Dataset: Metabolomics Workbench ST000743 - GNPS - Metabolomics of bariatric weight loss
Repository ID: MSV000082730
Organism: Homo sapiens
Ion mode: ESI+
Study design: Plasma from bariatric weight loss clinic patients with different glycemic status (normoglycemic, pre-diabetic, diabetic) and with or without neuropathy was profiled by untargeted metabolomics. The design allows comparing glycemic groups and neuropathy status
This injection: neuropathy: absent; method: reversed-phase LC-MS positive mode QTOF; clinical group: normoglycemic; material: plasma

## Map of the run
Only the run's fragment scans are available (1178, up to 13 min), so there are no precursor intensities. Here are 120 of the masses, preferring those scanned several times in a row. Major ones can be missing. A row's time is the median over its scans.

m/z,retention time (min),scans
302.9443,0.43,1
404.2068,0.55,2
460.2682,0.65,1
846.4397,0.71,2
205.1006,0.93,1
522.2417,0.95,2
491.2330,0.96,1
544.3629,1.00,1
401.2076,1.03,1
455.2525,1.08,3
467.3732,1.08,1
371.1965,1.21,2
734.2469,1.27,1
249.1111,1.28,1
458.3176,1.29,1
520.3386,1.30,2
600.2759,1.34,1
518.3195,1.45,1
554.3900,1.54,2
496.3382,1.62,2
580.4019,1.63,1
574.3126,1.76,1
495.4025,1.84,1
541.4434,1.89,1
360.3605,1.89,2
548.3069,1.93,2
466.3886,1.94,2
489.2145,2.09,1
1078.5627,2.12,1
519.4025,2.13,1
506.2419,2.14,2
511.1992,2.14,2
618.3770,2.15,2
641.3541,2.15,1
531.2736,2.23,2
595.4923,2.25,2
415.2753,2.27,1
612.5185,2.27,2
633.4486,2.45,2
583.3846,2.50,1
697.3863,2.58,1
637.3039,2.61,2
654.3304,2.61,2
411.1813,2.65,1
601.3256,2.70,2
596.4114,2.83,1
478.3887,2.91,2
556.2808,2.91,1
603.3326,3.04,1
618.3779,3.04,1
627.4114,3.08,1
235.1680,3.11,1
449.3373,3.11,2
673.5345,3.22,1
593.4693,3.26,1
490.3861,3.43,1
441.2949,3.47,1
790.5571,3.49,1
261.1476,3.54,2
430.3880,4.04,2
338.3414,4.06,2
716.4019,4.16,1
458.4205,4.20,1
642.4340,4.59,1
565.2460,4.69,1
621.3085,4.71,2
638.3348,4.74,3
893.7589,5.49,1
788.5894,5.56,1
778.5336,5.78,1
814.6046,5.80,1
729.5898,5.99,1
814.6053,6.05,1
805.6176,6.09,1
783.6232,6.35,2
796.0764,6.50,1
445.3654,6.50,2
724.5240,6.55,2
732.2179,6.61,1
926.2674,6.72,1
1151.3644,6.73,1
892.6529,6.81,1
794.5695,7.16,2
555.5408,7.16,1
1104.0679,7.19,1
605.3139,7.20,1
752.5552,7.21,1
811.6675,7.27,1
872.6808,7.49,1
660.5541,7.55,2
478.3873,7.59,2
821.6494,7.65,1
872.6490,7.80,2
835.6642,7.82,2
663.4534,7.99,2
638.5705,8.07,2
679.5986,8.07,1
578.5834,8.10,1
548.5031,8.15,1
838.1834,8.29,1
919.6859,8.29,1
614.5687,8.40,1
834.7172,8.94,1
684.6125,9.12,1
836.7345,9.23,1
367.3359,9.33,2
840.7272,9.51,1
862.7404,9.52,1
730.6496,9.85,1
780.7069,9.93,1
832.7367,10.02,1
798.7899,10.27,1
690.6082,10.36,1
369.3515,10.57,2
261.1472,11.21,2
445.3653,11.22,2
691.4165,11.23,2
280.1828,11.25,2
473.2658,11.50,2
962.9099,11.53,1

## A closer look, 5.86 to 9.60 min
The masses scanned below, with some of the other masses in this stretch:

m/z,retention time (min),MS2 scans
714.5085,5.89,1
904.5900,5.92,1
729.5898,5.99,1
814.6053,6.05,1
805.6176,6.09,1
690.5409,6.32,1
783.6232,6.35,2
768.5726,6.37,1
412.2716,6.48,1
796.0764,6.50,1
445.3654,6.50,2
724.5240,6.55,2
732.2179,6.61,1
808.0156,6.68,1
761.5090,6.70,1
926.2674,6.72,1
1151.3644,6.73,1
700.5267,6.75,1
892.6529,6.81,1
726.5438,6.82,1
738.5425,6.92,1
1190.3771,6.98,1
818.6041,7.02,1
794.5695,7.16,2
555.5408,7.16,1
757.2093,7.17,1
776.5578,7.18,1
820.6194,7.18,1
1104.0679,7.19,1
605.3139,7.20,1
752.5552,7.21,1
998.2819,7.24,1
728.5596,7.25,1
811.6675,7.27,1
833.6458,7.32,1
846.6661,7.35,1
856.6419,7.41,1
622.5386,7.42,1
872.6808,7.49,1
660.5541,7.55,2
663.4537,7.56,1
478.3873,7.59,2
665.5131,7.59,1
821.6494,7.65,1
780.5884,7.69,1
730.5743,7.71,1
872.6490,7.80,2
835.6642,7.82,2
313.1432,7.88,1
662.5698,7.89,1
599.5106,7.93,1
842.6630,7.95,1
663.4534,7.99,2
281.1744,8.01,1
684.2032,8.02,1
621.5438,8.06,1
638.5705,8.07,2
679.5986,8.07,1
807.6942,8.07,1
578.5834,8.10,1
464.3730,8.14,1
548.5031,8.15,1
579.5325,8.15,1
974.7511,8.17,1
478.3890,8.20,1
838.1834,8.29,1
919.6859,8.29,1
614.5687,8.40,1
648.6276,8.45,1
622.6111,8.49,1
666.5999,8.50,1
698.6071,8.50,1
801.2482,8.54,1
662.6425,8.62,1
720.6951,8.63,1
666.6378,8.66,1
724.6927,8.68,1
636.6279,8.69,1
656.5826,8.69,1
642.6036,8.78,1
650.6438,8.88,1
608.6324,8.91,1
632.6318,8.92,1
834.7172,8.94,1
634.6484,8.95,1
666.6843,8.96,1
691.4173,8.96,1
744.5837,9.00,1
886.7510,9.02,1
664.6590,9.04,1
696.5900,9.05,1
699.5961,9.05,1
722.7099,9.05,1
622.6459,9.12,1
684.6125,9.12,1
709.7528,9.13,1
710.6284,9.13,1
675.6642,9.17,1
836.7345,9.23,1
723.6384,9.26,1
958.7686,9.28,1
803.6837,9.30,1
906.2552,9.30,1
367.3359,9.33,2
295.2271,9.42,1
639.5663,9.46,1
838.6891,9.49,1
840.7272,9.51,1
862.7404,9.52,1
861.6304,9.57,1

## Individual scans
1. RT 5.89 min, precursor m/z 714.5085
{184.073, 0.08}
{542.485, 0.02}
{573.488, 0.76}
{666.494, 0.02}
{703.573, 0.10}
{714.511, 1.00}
Losses from the precursor: C2H8NO4P to 573.488. Peaks explained: 573.488 C37H65O4+, 184.073 C5H15NO4P+. Tentative composition C39H73NO8P+.

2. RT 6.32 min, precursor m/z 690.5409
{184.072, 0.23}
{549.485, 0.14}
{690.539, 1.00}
[M+H]+ of PC O-30:1, C38H76NO7P.

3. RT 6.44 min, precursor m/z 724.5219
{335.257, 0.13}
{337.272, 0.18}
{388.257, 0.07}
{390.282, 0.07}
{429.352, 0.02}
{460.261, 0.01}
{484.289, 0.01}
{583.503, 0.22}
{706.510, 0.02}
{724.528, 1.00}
Losses from the precursor: H2O to 706.510, C2H8NO4P to 583.503. Likely the lipid PE O-36:5 (C41H74NO7P, [M+H]+).

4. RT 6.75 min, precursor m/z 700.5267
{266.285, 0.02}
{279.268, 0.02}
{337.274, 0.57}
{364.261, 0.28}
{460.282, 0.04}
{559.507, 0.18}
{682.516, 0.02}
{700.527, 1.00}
Losses from the precursor: C2H8NO4P to 559.507. Fragments: 559.507 C37H67O3+, 364.261 C18H39NO4P+, 337.274 C21H37O3+. A weak lead: PE O-34:3, C39H74NO7P, [M+H]+.

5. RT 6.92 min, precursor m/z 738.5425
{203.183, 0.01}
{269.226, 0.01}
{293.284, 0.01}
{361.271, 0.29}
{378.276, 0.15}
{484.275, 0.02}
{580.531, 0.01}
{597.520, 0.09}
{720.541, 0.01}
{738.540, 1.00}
Tentative composition C42H77NO7P+. The call may need more than this one scan.

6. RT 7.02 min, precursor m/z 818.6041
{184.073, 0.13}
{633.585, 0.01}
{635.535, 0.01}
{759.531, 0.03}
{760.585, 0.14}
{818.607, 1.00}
Losses from the precursor: C3H9N to 759.531. Fragment formulas: 759.531 C45H76O7P+, 184.073 C5H15NO4P+. Tentative composition C48H85NO7P+.

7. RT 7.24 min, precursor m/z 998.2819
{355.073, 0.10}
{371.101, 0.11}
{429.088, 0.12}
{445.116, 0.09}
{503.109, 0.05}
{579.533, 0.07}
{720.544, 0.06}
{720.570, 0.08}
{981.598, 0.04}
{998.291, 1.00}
Likely siloxane background ion. A better scan would help confirm this.

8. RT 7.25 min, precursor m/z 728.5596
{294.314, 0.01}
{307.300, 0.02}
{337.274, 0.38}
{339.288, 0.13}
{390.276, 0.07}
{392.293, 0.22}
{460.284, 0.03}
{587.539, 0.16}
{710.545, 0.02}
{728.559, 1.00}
Losses from the precursor: C2H8NO4P to 587.539. Assigned ions: 587.539 C39H71O3+, 339.288 C21H39O3+, 337.274 C21H37O3+. A weak lead: PE O-36:3, C41H78NO7P, [M+H]+.

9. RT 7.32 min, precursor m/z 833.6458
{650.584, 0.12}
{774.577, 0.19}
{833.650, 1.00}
Losses from the precursor: C3H9N to 774.577. Likely the lipid SM 42:3;O2 (C47H91N2O6P, [M+Na]+).

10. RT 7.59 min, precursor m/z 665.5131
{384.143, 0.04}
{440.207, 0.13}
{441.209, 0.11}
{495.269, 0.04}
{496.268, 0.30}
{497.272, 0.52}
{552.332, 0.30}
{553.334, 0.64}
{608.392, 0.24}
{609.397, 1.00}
Tentative composition C41H70NaO5+. Another ion of the same compound would help confirm this.

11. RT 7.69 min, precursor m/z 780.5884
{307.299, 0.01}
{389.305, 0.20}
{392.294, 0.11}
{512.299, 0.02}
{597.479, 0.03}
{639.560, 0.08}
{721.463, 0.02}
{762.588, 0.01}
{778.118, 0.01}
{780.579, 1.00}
No formula scored well. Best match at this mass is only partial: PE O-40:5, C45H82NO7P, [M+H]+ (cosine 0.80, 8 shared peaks).

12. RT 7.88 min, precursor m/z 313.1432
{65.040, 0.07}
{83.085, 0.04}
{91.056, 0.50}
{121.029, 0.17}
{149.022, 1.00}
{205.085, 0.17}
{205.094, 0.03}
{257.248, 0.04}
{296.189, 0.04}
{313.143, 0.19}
Ion formula C19H21O4+; adduct and structure open. A better scan would help confirm this.

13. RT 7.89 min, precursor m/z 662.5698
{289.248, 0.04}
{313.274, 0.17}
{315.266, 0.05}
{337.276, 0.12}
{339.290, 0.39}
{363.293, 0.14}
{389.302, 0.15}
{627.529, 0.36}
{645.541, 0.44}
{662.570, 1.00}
Ion formula C41H76NO5+; adduct and structure open. A better scan would help confirm this.

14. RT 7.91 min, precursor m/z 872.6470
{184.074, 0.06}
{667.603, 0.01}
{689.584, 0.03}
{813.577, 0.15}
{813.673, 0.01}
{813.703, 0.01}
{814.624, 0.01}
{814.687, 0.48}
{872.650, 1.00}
Losses from the precursor: C3H9N to 813.577. Ion formula C50H92NNaO7P+; adduct and structure open.

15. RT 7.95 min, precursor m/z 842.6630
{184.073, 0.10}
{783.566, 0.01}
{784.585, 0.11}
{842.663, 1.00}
Assigned product ions: 784.585 C44H83NO8P+, 184.073 C5H15NO4P+. C48H93NO8P+; most likely C48H92NO8P as [M+H]+. No structure assigned. Class: Glycerophospholipids.

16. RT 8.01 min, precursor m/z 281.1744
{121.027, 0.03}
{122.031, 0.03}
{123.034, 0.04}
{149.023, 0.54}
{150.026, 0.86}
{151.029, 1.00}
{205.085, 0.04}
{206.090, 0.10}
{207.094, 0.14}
Tentative composition C16H25O4+. The call may need more than this one scan. Some main peaks are unassigned, so the spectrum may be mixed.

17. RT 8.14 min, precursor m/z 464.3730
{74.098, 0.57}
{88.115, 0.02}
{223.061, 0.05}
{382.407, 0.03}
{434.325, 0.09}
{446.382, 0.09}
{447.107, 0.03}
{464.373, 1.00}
Tentative composition C28H50NO4+. A better scan would help confirm this.

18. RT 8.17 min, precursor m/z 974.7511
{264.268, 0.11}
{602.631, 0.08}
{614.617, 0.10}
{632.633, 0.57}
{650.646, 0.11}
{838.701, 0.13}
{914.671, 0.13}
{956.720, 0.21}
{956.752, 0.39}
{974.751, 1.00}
Losses from the precursor: C12H20O10 to 650.646. Assigned ions: 838.701 C46H96NO11+, 650.646 C42H84NO3+, 632.633 C42H82NO2+, 264.268 C18H34N+. Likely the lipid Hex2Cer 42:1;O2 (C54H103NO13, [M+H]+).

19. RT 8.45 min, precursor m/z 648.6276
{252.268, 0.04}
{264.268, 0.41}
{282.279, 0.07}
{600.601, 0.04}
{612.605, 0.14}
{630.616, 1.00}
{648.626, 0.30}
Fragments: 630.616 C42H80NO2+, 612.605 C42H78NO+, 282.279 C18H36NO+, 264.268 C18H34N+, 252.268 C17H34N+. [M+H]+ of Cer 18:1;O2/24:1, C42H81NO3 (rule-based lipid annotation).

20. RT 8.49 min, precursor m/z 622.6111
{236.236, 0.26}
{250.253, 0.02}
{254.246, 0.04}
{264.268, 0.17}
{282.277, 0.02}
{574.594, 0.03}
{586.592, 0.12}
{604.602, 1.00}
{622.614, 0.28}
Fragments: 604.602 C40H78NO2+, 264.268 C18H34N+, 236.236 C16H30N+. Ion formula C40H80NO3+; adduct and structure open. Class: Sphingolipids.

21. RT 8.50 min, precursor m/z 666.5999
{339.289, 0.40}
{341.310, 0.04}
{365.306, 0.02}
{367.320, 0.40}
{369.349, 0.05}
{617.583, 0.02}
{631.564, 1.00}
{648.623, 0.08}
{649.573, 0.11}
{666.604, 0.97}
Fragments are those of a diacylglycerol. Mass fits DG 18:1_20:1, C41H76O5, as [M+NH4]+.

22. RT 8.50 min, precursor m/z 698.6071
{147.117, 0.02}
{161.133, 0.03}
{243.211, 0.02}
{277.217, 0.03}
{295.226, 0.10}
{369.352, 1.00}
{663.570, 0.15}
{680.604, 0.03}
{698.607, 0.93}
Assigned ions: 663.570 C45H75O3+, 369.352 C27H45+. C45H80NO4+; most likely C45H76O4 as [M+NH4]+. No structure assigned. Class: Steroids and steroid derivatives.

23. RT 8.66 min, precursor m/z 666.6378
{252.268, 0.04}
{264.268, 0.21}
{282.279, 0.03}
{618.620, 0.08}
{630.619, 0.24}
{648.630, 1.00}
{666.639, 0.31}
Fragments: 648.630 C42H82NO3+, 630.619 C42H80NO2+. [M+H]+ of Cer 42:1;O3, C42H83NO4.

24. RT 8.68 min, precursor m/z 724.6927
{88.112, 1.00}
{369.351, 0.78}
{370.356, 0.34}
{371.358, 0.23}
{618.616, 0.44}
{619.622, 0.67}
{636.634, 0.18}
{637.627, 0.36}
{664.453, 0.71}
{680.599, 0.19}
Fragment formulas: 618.616 C41H80NO2+, 369.351 C27H45+, 88.112 C5H14N+. Formula only (level 4): ion C49H90NO2+; adduct uncertain.

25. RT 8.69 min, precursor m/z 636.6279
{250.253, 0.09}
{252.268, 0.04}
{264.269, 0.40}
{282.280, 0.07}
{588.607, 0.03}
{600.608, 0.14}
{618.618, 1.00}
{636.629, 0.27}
Assigned ions: 618.618 C41H80NO2+, 600.608 C41H78NO+, 264.269 C18H34N+. Fragments are those of a ceramide. Mass fits Cer 18:1;O2/23:0, C41H81NO3, as [M+H]+.

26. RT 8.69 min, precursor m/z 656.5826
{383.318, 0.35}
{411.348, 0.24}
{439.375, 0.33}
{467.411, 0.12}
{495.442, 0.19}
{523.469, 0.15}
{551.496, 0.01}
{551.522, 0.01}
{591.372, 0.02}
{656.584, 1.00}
triacylglycerol; TG 36:0; C39H74O6; [M+NH4]+.

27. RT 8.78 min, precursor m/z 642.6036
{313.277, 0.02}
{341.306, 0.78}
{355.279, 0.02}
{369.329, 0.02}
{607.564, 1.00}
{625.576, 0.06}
DG 18:0_18:0, C39H76O5, [M+NH4]+; diacylglycerol by its class-specific fragments.

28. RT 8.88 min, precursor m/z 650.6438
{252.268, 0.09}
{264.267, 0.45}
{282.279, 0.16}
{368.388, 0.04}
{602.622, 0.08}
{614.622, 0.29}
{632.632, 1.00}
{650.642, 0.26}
Fragment formulas: 632.632 C42H82NO2+, 614.622 C42H80NO+, 264.267 C18H34N+. The fragments point to ceramide: Cer 18:1;O2/24:0, C42H83NO3, [M+H]+.

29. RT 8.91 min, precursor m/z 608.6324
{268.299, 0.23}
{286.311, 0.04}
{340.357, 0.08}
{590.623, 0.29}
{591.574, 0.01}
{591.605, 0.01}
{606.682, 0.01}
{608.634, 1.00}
C40H82NO2+; most likely C40H81NO2 as [M+H]+. No structure assigned. Class: Fatty Acyls.

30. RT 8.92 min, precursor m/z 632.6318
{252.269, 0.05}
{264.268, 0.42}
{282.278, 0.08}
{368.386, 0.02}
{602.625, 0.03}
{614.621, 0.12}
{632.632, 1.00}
Elutes with scan 28, and together they fit one molecule, C42H83NO3, as [M+H]+ there and [M+H-H2O]+ here. So this ion is probably C42H82NO2+.

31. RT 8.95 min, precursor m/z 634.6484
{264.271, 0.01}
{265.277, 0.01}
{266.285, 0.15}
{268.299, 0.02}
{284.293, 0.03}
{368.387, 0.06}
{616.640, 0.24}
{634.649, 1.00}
Ion formula C42H84NO2+; adduct and structure open.

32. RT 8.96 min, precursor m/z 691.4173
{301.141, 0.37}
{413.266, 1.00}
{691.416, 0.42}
Ion formula C40H60NaO8+; adduct and structure open.

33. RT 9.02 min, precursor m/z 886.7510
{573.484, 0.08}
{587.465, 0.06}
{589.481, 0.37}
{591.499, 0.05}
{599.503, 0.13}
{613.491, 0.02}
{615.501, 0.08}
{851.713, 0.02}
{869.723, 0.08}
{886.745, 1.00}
Fragments: 599.503 C39H67O4+, 589.481 C37H65O5+. Tentative composition C55H100NO7+.

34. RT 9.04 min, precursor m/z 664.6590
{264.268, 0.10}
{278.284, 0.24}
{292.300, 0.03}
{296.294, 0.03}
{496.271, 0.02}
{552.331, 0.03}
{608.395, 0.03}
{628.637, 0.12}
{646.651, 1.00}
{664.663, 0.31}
Peaks explained: 646.651 C43H84NO2+, 278.284 C19H36N+. C43H86NO3+; most likely C43H85NO3 as [M+H]+. No structure assigned.

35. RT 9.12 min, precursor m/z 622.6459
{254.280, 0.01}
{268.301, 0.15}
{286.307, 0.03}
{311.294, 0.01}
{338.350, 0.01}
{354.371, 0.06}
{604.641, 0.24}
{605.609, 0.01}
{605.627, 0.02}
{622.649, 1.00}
Assigned product ions: 604.641 C41H82NO+, 268.301 C18H38N+. C41H84NO2+; most likely C41H83NO2 as [M+H]+. No structure assigned.
Possible structures for C41H83NO2 [M+H]+ (probability): CCCCCCCCCCCCCCCCCCCCCCC(=O)NC(C)C(O)CCCCCCCCCCCCCCC (in silico) (19%) | not listed (81%)

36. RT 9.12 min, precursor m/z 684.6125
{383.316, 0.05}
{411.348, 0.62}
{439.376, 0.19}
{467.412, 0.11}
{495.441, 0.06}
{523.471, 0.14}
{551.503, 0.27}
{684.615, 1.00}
Level 3: TG 38:0 | C41H78O6 | [M+NH4]+. Only the total of carbons and double bonds is known.

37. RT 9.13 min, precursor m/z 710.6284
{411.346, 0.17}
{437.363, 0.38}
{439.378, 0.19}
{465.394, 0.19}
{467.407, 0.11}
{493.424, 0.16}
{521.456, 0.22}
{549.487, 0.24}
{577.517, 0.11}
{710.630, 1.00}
[M+NH4]+ of TG 40:1, C43H80O6 (rule-based lipid annotation). Sum composition; the individual chains are not resolved.

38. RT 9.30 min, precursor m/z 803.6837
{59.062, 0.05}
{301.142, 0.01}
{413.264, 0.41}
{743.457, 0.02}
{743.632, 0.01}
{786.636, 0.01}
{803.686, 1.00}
Tentative composition C49H91N2O6+. Another ion of the same compound would help confirm this.

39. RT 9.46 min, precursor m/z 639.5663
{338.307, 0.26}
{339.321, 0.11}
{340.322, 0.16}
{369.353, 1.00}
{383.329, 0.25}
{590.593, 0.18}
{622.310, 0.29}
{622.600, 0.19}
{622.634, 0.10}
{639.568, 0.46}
Tentative composition C43H75O3+. Another ion of the same compound would help confirm this.

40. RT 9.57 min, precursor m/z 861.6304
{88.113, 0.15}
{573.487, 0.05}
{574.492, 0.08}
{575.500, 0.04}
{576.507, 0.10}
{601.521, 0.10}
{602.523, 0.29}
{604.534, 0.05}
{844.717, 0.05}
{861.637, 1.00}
Tentative composition C53H90KO6+. Another ion of the same compound would help confirm this.

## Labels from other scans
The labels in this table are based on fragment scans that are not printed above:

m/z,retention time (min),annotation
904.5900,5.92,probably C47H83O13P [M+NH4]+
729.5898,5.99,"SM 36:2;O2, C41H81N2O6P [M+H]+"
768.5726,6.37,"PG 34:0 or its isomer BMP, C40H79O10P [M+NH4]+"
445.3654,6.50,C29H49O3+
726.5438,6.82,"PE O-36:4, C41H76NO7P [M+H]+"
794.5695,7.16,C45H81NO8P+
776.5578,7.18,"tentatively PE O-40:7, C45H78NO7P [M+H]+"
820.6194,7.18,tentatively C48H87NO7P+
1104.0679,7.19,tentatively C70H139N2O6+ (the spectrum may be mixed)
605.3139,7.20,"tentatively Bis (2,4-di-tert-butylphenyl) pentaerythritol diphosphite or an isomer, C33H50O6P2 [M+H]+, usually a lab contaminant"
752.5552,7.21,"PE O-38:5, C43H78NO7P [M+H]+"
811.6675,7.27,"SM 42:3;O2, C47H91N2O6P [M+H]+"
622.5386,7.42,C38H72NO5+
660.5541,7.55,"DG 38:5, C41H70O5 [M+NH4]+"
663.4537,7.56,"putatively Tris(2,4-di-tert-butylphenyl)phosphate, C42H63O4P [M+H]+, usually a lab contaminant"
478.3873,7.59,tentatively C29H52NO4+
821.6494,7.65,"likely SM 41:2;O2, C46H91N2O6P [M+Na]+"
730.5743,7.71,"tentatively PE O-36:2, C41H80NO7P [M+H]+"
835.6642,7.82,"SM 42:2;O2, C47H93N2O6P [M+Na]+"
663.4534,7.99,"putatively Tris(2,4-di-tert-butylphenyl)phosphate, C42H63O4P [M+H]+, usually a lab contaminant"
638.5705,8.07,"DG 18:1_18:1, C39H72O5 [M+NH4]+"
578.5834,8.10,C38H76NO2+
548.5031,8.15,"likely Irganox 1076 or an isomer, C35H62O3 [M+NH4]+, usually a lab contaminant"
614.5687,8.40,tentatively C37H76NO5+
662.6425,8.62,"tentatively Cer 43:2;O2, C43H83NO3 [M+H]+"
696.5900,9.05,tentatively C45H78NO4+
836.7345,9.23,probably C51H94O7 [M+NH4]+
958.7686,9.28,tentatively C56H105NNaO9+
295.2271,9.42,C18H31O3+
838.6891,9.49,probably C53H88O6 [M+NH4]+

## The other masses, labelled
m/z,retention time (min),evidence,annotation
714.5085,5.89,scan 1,tentatively C39H73NO8P+
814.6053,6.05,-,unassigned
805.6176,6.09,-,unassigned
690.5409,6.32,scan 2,"PC O-30:1, C38H76NO7P [M+H]+"
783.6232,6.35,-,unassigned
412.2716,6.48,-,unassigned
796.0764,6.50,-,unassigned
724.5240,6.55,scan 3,"likely PE O-36:5, C41H74NO7P [M+H]+"
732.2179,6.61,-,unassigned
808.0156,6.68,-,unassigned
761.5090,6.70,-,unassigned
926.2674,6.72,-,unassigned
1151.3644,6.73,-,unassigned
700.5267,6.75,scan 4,"tentatively PE O-34:3, C39H74NO7P [M+H]+"
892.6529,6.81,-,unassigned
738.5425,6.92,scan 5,tentatively C42H77NO7P+
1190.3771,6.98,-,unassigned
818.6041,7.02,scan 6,tentatively C48H85NO7P+
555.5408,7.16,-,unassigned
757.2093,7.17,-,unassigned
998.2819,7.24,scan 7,probably a siloxane background ion
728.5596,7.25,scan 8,"tentatively PE O-36:3, C41H78NO7P [M+H]+"
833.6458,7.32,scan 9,"likely SM 42:3;O2, C47H91N2O6P [M+Na]+"
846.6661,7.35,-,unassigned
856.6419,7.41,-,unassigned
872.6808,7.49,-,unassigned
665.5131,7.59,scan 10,tentatively C41H70NaO5+
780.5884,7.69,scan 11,unassigned
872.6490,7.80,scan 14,probably C50H92NNaO7P+
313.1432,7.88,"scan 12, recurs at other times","probably C19H21O4+ (perhaps background, or a peak's tail)"
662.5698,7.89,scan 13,probably C41H76NO5+
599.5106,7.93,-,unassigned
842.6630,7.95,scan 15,probably C48H92NO8P [M+H]+
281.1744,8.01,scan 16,tentatively C16H25O4+ (the spectrum may be mixed)
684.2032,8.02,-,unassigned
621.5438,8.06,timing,probably [M+H]+ of the molecule that gives 638.5705 (DG 18:1_18:1)
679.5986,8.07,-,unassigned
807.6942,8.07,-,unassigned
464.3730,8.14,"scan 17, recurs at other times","tentatively C28H50NO4+ (perhaps background, or a peak's tail)"
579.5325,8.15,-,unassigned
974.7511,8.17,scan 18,"likely Hex2Cer 42:1;O2, C54H103NO13 [M+H]+"
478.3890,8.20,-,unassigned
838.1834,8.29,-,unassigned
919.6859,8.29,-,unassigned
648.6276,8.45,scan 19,"Cer 18:1;O2/24:1, C42H81NO3 [M+H]+"
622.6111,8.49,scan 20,C40H80NO3+
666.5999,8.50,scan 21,"DG 18:1_20:1, C41H76O5 [M+NH4]+"
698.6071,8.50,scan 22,probably C45H76O4 [M+NH4]+
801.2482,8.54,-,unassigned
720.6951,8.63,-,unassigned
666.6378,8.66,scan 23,"Cer 42:1;O3, C42H83NO4 [M+H]+"
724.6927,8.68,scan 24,C49H90NO2+
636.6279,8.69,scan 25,"Cer 18:1;O2/23:0, C41H81NO3 [M+H]+"
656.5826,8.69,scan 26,"TG 36:0, C39H74O6 [M+NH4]+"
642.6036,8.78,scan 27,"DG 18:0_18:0, C39H76O5 [M+NH4]+"
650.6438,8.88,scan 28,"Cer 18:1;O2/24:0, C42H83NO3 [M+H]+"
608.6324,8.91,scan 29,probably C40H81NO2 [M+H]+
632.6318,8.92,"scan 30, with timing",probably [M+H-H2O]+ of the molecule that gives 650.6438 (Cer 18:1;O2/24:0)
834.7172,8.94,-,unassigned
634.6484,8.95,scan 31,C42H84NO2+
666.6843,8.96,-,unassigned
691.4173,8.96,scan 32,C40H60NaO8+
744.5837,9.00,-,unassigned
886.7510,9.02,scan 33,tentatively C55H100NO7+
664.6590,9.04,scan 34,probably C43H85NO3 [M+H]+
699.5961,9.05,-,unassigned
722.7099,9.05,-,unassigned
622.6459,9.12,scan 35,probably C41H83NO2 [M+H]+
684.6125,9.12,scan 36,"TG 38:0, C41H78O6 [M+NH4]+"
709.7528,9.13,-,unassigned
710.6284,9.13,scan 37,"TG 40:1, C43H80O6 [M+NH4]+"
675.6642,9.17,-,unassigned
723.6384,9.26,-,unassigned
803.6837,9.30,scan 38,tentatively C49H91N2O6+
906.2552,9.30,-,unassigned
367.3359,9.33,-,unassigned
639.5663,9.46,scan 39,tentatively C43H75O3+
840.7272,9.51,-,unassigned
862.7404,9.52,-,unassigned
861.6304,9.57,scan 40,tentatively C53H90KO6+

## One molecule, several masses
- At 8.07 min, 2 masses probably come from one molecule, DG 18:1_18:1 (C39H72O5): 638.5705 [M+NH4]+ and 621.5438 [M+H]+.
- At 8.88 min, 2 masses probably come from one molecule, Cer 18:1;O2/24:0 (C42H83NO3): 650.6438 [M+H]+ and 632.6318 [M+H-H2O]+.